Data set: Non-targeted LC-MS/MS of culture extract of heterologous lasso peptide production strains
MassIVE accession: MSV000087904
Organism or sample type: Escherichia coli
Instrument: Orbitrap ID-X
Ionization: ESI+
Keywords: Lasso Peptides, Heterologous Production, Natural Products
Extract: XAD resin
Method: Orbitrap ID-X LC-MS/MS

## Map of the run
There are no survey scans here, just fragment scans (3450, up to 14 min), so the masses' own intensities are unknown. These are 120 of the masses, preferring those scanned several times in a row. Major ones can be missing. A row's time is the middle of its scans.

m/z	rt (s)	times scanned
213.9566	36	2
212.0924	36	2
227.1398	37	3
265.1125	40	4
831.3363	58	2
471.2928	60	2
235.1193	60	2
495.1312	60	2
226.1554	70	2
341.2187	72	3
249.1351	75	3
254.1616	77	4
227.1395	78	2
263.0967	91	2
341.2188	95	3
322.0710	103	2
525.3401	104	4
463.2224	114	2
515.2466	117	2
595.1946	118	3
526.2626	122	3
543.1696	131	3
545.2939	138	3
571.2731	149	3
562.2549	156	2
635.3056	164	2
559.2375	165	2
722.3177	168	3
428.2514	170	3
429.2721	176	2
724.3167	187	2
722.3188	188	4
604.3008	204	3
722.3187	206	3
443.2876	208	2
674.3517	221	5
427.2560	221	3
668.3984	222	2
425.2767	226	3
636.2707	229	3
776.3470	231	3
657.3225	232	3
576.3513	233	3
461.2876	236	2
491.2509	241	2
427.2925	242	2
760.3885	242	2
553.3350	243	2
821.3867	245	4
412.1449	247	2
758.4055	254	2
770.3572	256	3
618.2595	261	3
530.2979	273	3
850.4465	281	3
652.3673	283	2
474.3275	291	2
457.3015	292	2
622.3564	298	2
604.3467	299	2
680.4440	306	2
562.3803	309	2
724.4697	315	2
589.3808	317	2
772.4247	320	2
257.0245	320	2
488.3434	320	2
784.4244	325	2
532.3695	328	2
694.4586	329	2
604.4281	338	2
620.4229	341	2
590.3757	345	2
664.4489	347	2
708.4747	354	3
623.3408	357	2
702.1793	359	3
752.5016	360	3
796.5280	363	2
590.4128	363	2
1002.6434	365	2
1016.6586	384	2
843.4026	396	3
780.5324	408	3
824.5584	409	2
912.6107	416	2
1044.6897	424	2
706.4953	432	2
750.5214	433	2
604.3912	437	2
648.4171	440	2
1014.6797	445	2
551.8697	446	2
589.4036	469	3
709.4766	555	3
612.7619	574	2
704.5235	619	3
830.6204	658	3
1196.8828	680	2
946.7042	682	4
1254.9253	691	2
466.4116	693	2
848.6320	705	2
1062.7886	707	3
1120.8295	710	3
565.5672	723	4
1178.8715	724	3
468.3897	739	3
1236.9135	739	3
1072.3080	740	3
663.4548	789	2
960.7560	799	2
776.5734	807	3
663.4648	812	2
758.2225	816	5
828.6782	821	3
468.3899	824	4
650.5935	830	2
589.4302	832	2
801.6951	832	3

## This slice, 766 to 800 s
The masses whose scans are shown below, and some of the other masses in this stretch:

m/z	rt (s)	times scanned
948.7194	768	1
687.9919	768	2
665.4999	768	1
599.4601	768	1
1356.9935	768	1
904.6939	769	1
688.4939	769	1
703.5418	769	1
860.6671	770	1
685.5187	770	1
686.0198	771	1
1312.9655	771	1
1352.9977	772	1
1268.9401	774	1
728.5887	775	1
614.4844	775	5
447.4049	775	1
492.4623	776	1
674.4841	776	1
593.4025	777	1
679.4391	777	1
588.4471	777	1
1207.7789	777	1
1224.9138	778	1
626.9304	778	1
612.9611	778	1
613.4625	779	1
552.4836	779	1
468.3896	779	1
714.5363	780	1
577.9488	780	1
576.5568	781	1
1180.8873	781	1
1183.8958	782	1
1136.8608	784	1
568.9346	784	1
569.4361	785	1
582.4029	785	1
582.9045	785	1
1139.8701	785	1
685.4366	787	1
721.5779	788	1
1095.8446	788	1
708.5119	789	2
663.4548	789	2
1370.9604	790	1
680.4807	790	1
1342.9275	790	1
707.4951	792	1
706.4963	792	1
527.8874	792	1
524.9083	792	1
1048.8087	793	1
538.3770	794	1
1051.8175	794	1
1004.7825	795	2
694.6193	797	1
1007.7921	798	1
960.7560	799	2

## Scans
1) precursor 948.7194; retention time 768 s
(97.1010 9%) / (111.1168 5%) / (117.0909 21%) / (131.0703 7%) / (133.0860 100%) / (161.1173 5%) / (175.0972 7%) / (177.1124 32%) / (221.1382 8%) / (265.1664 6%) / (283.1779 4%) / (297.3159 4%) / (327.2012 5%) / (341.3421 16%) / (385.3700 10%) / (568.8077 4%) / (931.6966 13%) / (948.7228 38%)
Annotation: [M+NH4]+ of C48H98O16; a weak lead is CCCCCCCCCCCCCCCCCCOCCOCCOCCOCCOCCOCCOCCOCCOCCOCCOCCOCCOCCOCCOCCO or something close to it. Likely class: Organooxygen compounds.
Peak assignments:
948.7228: C48H102NO16+ precursor
931.6966: C48H99O16+ (NH3 lost)
385.3700: C27H47N+•
341.3421: C22H45O2+
327.2012: C14H31O8+
221.1382: C10H21O5+
177.1124: C8H17O4+
175.0972: C8H15O4+
161.1173: C8H17O3+
131.0703: C6H11O3+
117.0909: C6H13O2+
111.1168: C8H15+
97.1010: C7H13+

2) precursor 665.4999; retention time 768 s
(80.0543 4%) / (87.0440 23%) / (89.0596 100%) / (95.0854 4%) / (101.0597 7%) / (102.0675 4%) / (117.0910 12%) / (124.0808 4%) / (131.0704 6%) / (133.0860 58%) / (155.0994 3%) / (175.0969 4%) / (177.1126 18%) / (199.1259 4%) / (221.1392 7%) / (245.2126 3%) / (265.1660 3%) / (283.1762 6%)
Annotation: Ranked ion formulas (unconfirmed): C39H69O8+, score 0.86. If right, neutral C39H68O8, [M+H]+. Assuming C39H69O8+: assigned ions: 283.1762 C12H27O7+, 175.0969 C8H15O4+, 131.0704 C6H11O3+, 117.0910 C6H13O2+, 101.0597 C5H9O2+, 95.0854 C7H11+, 87.0440 C4H7O2+.

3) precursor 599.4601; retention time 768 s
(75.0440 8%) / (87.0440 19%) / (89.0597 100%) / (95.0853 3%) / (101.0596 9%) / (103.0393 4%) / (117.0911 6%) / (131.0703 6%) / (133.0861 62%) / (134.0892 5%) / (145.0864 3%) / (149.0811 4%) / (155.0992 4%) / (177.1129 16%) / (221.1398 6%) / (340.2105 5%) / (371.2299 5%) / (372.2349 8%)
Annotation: Fragments with one fitting formula: 131.0703 C6H11O3+, 117.0911 C6H13O2+, 101.0596 C5H9O2+, 89.0597 C4H9O2+, 87.0440 C4H7O2+, 75.0440 C3H7O2+.

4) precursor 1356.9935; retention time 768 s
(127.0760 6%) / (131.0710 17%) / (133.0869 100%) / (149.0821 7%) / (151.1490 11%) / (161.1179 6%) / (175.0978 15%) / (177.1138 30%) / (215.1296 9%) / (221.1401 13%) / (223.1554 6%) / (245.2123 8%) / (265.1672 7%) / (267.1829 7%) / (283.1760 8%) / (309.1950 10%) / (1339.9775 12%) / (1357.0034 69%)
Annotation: Fragments with one fitting formula: 161.1179 C8H17O3+, 149.0821 C7H9N4+, 131.0710 C6H11O3+, 127.0760 C7H11O2+.

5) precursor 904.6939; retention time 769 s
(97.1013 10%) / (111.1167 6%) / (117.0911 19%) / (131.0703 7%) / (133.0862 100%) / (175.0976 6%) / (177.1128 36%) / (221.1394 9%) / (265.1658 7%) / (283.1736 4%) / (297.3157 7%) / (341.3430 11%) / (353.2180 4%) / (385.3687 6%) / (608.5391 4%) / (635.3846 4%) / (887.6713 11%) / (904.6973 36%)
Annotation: [M+NH4]+ of C46H94O15; a weak lead is CCCCCCCCCCCCCCCCCCOCCOCCOCCOCCOCCOCCOCCOCCOCCOCCOCCOCCOCCOCCO or something close to it.
Peak assignments:
904.6973: C46H98NO15+ precursor
385.3687: C24H49O3+
341.3430: C22H45O2+
297.3157: C20H41O+
265.1658: C12H25O6+
221.1394: C10H21O5+
177.1128: C8H17O4+
131.0703: C6H11O3+
117.0911: C6H13O2+
111.1167: C8H15+
97.1013: C7H13+

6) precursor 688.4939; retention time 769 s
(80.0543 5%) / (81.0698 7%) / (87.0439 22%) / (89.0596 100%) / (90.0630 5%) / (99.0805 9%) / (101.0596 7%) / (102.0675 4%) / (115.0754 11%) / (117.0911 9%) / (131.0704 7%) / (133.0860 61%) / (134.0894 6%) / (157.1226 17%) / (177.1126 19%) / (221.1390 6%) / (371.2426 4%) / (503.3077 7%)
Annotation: Ranked ion formulas (unconfirmed): C37H71NO8P+, score 0.52. If right, neutral C37H70NO8P, [M+H]+. Assuming C37H71NO8P+: peaks explained: 157.1226 C9H17O2+, 131.0704 C6H11O3+, 117.0911 C6H13O2+, 115.0754 C6H11O2+, 101.0596 C5H9O2+, 99.0805 C6H11O+, 87.0439 C4H7O2+, 81.0698 C6H9+.

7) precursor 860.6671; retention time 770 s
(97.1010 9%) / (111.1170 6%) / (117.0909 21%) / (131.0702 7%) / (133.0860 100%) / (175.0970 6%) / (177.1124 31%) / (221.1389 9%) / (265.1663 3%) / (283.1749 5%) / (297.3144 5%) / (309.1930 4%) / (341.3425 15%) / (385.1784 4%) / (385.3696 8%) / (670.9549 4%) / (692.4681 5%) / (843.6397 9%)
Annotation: [M+NH4]+ of C44H90O14; a weak lead is CCCCCCCCCCCCCCCCCCOCCOCCOCCOCCOCCOCCOCCOCCOCCOCCOCCOCCOCCO or something close to it.
Peak assignments:
843.6397: C44H91O14+ (NH3 lost)
341.3425: C22H45O2+
297.3144: C20H41O+
283.1749: C12H27O7+
221.1389: C10H21O5+
177.1124: C8H17O4+
175.0970: C8H15O4+
131.0702: C6H11O3+
117.0909: C6H13O2+
111.1170: C8H15+
97.1010: C7H13+

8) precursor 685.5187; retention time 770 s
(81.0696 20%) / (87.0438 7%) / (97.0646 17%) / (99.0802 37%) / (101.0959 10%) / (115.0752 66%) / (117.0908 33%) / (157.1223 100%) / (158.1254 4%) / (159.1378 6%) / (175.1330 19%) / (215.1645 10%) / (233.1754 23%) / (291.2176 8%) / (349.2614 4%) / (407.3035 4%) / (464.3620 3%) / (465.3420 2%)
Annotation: Fragments with one fitting formula: 157.1223 C9H17O2+, 87.0438 C4H7O2+, 81.0696 C6H9+.

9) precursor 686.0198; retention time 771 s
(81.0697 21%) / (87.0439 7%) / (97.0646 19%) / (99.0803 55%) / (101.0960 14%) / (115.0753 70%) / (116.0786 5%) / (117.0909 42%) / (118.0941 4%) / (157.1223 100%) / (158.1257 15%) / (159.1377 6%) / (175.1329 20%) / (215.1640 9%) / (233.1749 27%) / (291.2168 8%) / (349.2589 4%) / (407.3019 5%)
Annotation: Fragments with one fitting formula: 157.1223 C9H17O2+, 117.0909 C6H13O2+, 115.0753 C6H11O2+, 101.0960 C6H13O+, 99.0803 C6H11O+, 97.0646 C6H9O+, 87.0439 C4H7O2+, 81.0697 C6H9+.

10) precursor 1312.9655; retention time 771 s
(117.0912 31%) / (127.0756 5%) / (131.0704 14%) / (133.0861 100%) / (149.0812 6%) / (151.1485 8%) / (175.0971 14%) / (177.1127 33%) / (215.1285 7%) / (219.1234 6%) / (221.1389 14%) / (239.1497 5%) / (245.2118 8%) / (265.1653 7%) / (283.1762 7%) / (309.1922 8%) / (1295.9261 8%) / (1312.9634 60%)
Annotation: Fragments with one fitting formula: 151.1485 C11H19+, 131.0704 C6H11O3+, 127.0756 C7H11O2+, 117.0912 C6H13O2+.

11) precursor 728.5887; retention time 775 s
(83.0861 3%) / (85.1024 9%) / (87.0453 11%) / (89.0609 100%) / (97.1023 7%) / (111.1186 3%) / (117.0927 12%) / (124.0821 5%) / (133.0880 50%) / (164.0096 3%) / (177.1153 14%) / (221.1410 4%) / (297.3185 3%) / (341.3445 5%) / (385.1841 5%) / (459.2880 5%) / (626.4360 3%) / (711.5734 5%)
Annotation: Ion formula C38H82NO11+; adduct and structure open. A better scan would help confirm this.

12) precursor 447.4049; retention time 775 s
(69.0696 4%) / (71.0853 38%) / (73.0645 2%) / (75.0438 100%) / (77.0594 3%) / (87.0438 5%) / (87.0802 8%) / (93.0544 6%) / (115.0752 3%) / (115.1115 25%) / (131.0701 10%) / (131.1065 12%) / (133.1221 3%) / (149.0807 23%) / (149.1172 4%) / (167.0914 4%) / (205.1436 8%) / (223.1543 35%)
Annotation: C26H55O5+; most likely C26H54O5 as [M+H]+. No structure assigned.
Peak assignments:
223.1543: C10H23O5+
205.1436: C10H21O4+
149.1172: C7H17O3+
149.0807: C6H13O4+
131.1065: C7H15O2+
131.0701: C6H11O3+
115.1115: C7H15O+
93.0544: C3H9O3+
87.0802: C5H11O+
87.0438: C4H7O2+
75.0438: C3H7O2+
71.0853: C5H11+

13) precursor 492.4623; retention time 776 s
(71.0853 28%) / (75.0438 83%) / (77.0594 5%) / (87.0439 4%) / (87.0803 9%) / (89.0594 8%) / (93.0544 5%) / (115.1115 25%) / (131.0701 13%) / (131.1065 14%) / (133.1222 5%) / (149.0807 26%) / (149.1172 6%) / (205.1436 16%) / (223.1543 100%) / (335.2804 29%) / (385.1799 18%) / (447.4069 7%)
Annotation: Fragments with one fitting formula: 149.1172 C7H17O3+, 133.1222 C7H17O2+, 93.0544 C3H9O3+, 89.0594 C4H9O2+, 87.0803 C5H11O+, 75.0438 C3H7O2+, 71.0853 C5H11+.

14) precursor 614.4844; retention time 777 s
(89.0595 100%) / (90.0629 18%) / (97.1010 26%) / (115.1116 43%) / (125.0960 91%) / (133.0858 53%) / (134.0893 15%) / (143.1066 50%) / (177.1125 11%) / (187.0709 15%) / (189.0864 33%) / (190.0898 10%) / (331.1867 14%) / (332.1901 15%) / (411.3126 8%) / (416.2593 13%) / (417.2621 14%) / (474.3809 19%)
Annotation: C31H68NO10+; most likely C31H64O10 as [M+NH4]+. No structure assigned.
Peak assignments:
177.1125: C8H17O4+
143.1066: C8H15O2+
125.0960: C8H13O+
115.1116: C7H15O+
97.1010: C7H13+
89.0595: C4H9O2+

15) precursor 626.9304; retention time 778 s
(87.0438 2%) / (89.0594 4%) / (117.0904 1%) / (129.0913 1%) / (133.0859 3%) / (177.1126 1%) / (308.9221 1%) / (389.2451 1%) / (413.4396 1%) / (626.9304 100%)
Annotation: Fragments with one fitting formula: 129.0913 C7H13O2+, 89.0594 C4H9O2+, 87.0438 C4H7O2+.

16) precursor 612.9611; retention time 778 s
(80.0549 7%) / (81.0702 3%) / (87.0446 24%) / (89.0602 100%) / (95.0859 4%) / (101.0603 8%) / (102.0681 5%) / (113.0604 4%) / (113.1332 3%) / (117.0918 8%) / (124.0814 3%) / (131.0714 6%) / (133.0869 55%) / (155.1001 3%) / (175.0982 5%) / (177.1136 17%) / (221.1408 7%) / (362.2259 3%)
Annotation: Fragments with one fitting formula: 117.0918 C6H13O2+, 101.0603 C5H9O2+, 89.0602 C4H9O2+, 87.0446 C4H7O2+.

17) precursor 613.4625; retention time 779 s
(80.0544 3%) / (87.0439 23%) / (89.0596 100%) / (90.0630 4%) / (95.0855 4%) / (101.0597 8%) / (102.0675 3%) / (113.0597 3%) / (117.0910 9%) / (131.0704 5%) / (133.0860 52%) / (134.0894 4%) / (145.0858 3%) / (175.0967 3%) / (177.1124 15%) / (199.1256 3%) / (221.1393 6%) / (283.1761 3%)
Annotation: Fragments with one fitting formula: 131.0704 C6H11O3+, 117.0910 C6H13O2+, 101.0597 C5H9O2+, 89.0596 C4H9O2+, 87.0439 C4H7O2+.

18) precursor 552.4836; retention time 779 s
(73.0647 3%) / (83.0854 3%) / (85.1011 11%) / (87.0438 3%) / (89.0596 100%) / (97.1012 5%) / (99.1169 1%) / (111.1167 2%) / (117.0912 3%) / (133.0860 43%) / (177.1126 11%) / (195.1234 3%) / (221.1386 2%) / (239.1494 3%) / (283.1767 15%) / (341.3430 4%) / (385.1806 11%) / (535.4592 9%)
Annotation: [M+NH4]+ of C30H62O7; a weak lead is CCCCCCCCCCCCCCCCCCOCCOCCOCCOCCOCCOCCO or something close to it.
Peak assignments:
535.4592: C30H63O7+ (NH3 lost)
97.1012: C7H13+
85.1011: C6H13+

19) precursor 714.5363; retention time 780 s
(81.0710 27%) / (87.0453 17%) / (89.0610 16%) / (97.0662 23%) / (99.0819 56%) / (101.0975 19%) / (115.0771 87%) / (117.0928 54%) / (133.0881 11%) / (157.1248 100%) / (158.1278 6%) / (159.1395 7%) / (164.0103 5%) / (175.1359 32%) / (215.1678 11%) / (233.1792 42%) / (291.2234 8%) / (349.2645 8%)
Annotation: Ion formula probably C36H76NO12+.

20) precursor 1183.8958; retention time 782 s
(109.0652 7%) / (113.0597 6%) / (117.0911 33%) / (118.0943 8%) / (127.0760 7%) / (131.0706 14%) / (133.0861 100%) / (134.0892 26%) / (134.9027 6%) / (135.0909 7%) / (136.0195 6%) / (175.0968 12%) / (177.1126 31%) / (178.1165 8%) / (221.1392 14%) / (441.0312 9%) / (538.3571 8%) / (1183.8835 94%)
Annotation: Ion formula probably C62H128NaO18+. Another ion of the same compound would help confirm this.
Peak assignments:
175.0968: C8H15O4+
131.0706: C6H11O3+
127.0760: C7H11O2+
117.0911: C6H13O2+
113.0597: C6H9O2+
109.0652: C7H9O+

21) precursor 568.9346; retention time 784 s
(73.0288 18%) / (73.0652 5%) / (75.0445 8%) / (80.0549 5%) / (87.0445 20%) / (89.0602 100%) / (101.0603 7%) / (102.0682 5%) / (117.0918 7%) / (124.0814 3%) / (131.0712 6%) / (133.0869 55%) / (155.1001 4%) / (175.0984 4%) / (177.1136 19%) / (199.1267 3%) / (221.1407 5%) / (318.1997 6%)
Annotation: Fragments with one fitting formula: 101.0603 C5H9O2+, 89.0602 C4H9O2+, 87.0445 C4H7O2+, 75.0445 C3H7O2+, 73.0652 C4H9O+, 73.0288 C3H5O2+.

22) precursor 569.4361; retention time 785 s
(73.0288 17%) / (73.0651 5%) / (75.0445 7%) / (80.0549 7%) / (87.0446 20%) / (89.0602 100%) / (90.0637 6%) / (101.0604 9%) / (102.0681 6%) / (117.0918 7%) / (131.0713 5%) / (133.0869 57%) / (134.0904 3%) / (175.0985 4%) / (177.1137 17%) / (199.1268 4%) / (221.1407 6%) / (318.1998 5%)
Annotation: Fragments with one fitting formula: 117.0918 C6H13O2+, 101.0604 C5H9O2+, 89.0602 C4H9O2+, 87.0446 C4H7O2+, 75.0445 C3H7O2+, 73.0651 C4H9O+, 73.0288 C3H5O2+.

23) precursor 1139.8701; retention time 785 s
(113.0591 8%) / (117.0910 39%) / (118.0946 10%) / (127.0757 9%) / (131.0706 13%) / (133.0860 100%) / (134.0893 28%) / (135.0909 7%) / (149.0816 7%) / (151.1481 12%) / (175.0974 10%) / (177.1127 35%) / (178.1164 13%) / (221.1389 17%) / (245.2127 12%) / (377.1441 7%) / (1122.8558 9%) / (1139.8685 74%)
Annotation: Fragments with one fitting formula: 151.1481 C11H19+, 131.0706 C6H11O3+, 127.0757 C7H11O2+, 117.0910 C6H13O2+.

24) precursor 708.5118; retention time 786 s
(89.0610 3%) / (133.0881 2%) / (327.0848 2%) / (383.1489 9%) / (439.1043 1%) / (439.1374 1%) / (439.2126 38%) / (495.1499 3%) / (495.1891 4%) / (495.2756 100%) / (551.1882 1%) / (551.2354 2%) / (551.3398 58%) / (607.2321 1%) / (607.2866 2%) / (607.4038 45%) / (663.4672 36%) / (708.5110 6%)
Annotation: Ranked ion formulas (unconfirmed): C46H66N3O3+, score 0.10.

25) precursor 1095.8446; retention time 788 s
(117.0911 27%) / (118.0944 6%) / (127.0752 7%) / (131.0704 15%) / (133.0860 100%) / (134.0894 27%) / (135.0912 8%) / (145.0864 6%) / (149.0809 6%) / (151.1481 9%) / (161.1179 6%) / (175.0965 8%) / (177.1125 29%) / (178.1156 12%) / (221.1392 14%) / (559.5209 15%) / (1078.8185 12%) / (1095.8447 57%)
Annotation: Ion formula probably C58H120NaO16+. Another ion of the same compound would help confirm this.
Peak assignments:
1095.8447: C58H120NaO16+ precursor
175.0965: C8H15O4+
161.1179: C8H17O3+
151.1481: C11H19+
149.0809: C6H13O4+
145.0864: C7H13O3+
131.0704: C6H11O3+
127.0752: C7H11O2+
117.0911: C6H13O2+

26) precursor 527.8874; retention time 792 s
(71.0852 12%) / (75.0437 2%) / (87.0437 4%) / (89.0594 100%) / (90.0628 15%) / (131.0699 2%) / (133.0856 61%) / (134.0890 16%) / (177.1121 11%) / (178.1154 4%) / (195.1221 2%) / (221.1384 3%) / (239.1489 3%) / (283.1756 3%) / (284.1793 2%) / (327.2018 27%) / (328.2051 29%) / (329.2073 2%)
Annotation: Fragments with one fitting formula: 89.0594 C4H9O2+, 71.0852 C5H11+.

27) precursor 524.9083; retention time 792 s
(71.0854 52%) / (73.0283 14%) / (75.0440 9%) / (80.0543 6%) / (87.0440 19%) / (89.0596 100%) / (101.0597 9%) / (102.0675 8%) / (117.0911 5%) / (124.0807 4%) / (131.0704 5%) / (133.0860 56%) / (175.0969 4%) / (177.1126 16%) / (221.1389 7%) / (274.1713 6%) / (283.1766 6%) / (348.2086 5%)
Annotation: Ion formula probably C18H15BrKO7S2+.
Peak assignments:
131.0704: C6H11O3+
101.0597: C5H9O2+
89.0596: C4H9O2+
87.0440: C4H7O2+
75.0440: C3H7O2+
73.0283: C3H5O2+

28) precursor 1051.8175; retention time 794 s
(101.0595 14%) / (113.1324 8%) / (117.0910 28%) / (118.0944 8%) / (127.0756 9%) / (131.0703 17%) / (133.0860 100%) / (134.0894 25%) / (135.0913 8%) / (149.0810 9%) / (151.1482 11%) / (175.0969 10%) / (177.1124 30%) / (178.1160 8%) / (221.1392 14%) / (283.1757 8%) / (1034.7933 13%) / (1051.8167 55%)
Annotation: Fragments with one fitting formula: 151.1482 C11H19+, 149.0810 C6H13O4+, 131.0703 C6H11O3+, 127.0756 C7H11O2+, 117.0910 C6H13O2+, 113.1324 C8H17+, 101.0595 C5H9O2+.

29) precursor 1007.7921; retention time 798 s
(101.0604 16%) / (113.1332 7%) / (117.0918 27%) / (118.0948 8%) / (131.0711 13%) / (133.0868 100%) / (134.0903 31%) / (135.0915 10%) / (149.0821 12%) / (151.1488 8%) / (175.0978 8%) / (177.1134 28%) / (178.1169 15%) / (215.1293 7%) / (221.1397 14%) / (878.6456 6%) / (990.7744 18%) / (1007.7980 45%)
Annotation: Fragments with one fitting formula: 151.1488 C11H19+, 149.0821 C7H9N4+, 117.0918 C6H13O2+, 113.1332 C8H17+, 101.0604 C5H9O2+.

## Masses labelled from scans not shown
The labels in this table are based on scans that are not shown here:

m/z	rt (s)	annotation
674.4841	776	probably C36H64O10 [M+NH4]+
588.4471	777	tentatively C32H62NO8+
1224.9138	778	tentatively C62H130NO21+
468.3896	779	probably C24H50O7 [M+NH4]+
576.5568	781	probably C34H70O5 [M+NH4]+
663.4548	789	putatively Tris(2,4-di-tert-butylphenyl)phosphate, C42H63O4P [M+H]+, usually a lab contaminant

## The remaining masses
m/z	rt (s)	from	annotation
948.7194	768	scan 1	tentatively CCCCCCCCCCCCCCCCCCOCCOCCOCCOCCOCCOCCOCCOCCOCCOCCOCCOCCOCCOCCOCCO or an isomer, C48H98O16 [M+NH4]+, usually a lab contaminant
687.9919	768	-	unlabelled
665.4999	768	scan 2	unlabelled
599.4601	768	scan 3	unlabelled
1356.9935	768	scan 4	unlabelled
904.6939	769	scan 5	tentatively CCCCCCCCCCCCCCCCCCOCCOCCOCCOCCOCCOCCOCCOCCOCCOCCOCCOCCOCCOCCO or an isomer, C46H94O15 [M+NH4]+, usually a lab contaminant
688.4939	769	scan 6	unlabelled
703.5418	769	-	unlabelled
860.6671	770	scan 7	tentatively CCCCCCCCCCCCCCCCCCOCCOCCOCCOCCOCCOCCOCCOCCOCCOCCOCCOCCOCCO or an isomer, C44H90O14 [M+NH4]+, usually a lab contaminant
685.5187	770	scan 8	unlabelled
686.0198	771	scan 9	unlabelled
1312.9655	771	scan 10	unlabelled
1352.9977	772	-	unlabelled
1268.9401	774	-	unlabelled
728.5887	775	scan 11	probably C38H82NO11+
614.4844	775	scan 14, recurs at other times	probably C31H64O10 [M+NH4]+ (perhaps background, or a peak's tail)
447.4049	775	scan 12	probably C26H54O5 [M+H]+
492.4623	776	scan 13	unlabelled
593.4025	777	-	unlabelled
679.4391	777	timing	probably [M+Na]+ of the molecule that gives 674.4841 (C36H64O10)
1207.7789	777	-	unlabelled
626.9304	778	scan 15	unlabelled
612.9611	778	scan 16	unlabelled
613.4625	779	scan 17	unlabelled
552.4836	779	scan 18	tentatively CCCCCCCCCCCCCCCCCCOCCOCCOCCOCCOCCOCCO or an isomer, C30H62O7 [M+NH4]+, usually a lab contaminant
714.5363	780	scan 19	tentatively C36H76NO12+
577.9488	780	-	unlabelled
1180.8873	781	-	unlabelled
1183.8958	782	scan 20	tentatively C62H128NaO18+
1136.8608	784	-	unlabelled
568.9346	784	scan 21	unlabelled
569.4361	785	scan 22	unlabelled
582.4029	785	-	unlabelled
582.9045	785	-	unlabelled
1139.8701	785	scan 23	unlabelled
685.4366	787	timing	probably [M+Na]+ of the molecule that gives 663.4548 (putatively Tris(2,4-di-tert-butylphenyl)phosphate), usually a lab contaminant
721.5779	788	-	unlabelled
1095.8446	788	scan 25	tentatively C58H120NaO16+
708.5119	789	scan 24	unlabelled
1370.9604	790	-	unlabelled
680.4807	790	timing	probably [M+NH4]+ of the molecule that gives 663.4548 (putatively Tris(2,4-di-tert-butylphenyl)phosphate), usually a lab contaminant
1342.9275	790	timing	probably [2M+NH4]+ of the molecule that gives 663.4548 (putatively Tris(2,4-di-tert-butylphenyl)phosphate), usually a lab contaminant
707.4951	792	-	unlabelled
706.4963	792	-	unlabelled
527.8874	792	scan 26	unlabelled
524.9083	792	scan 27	tentatively C18H15BrKO7S2+
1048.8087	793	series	likely a PEG-type polymer or detergent, in a series with steps of C2H4O
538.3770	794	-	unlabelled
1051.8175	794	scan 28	unlabelled
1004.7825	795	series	likely a PEG-type polymer or detergent, in a series with steps of C2H4O
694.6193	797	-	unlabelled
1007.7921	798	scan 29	unlabelled
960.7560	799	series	likely a PEG-type polymer or detergent, in a series with steps of C2H4O

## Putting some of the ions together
- At 776 s, 2 masses probably come from one molecule, C36H64O10: 674.4841 [M+NH4]+ and 679.4391 [M+Na]+.
- At 789 s, 4 masses probably come from one molecule, putatively Tris(2,4-di-tert-butylphenyl)phosphate (C42H63O4P), usually a lab contaminant: 663.4548 [M+H]+, 685.4366 [M+Na]+, 680.4807 [M+NH4]+ and 1342.9275 [2M+NH4]+.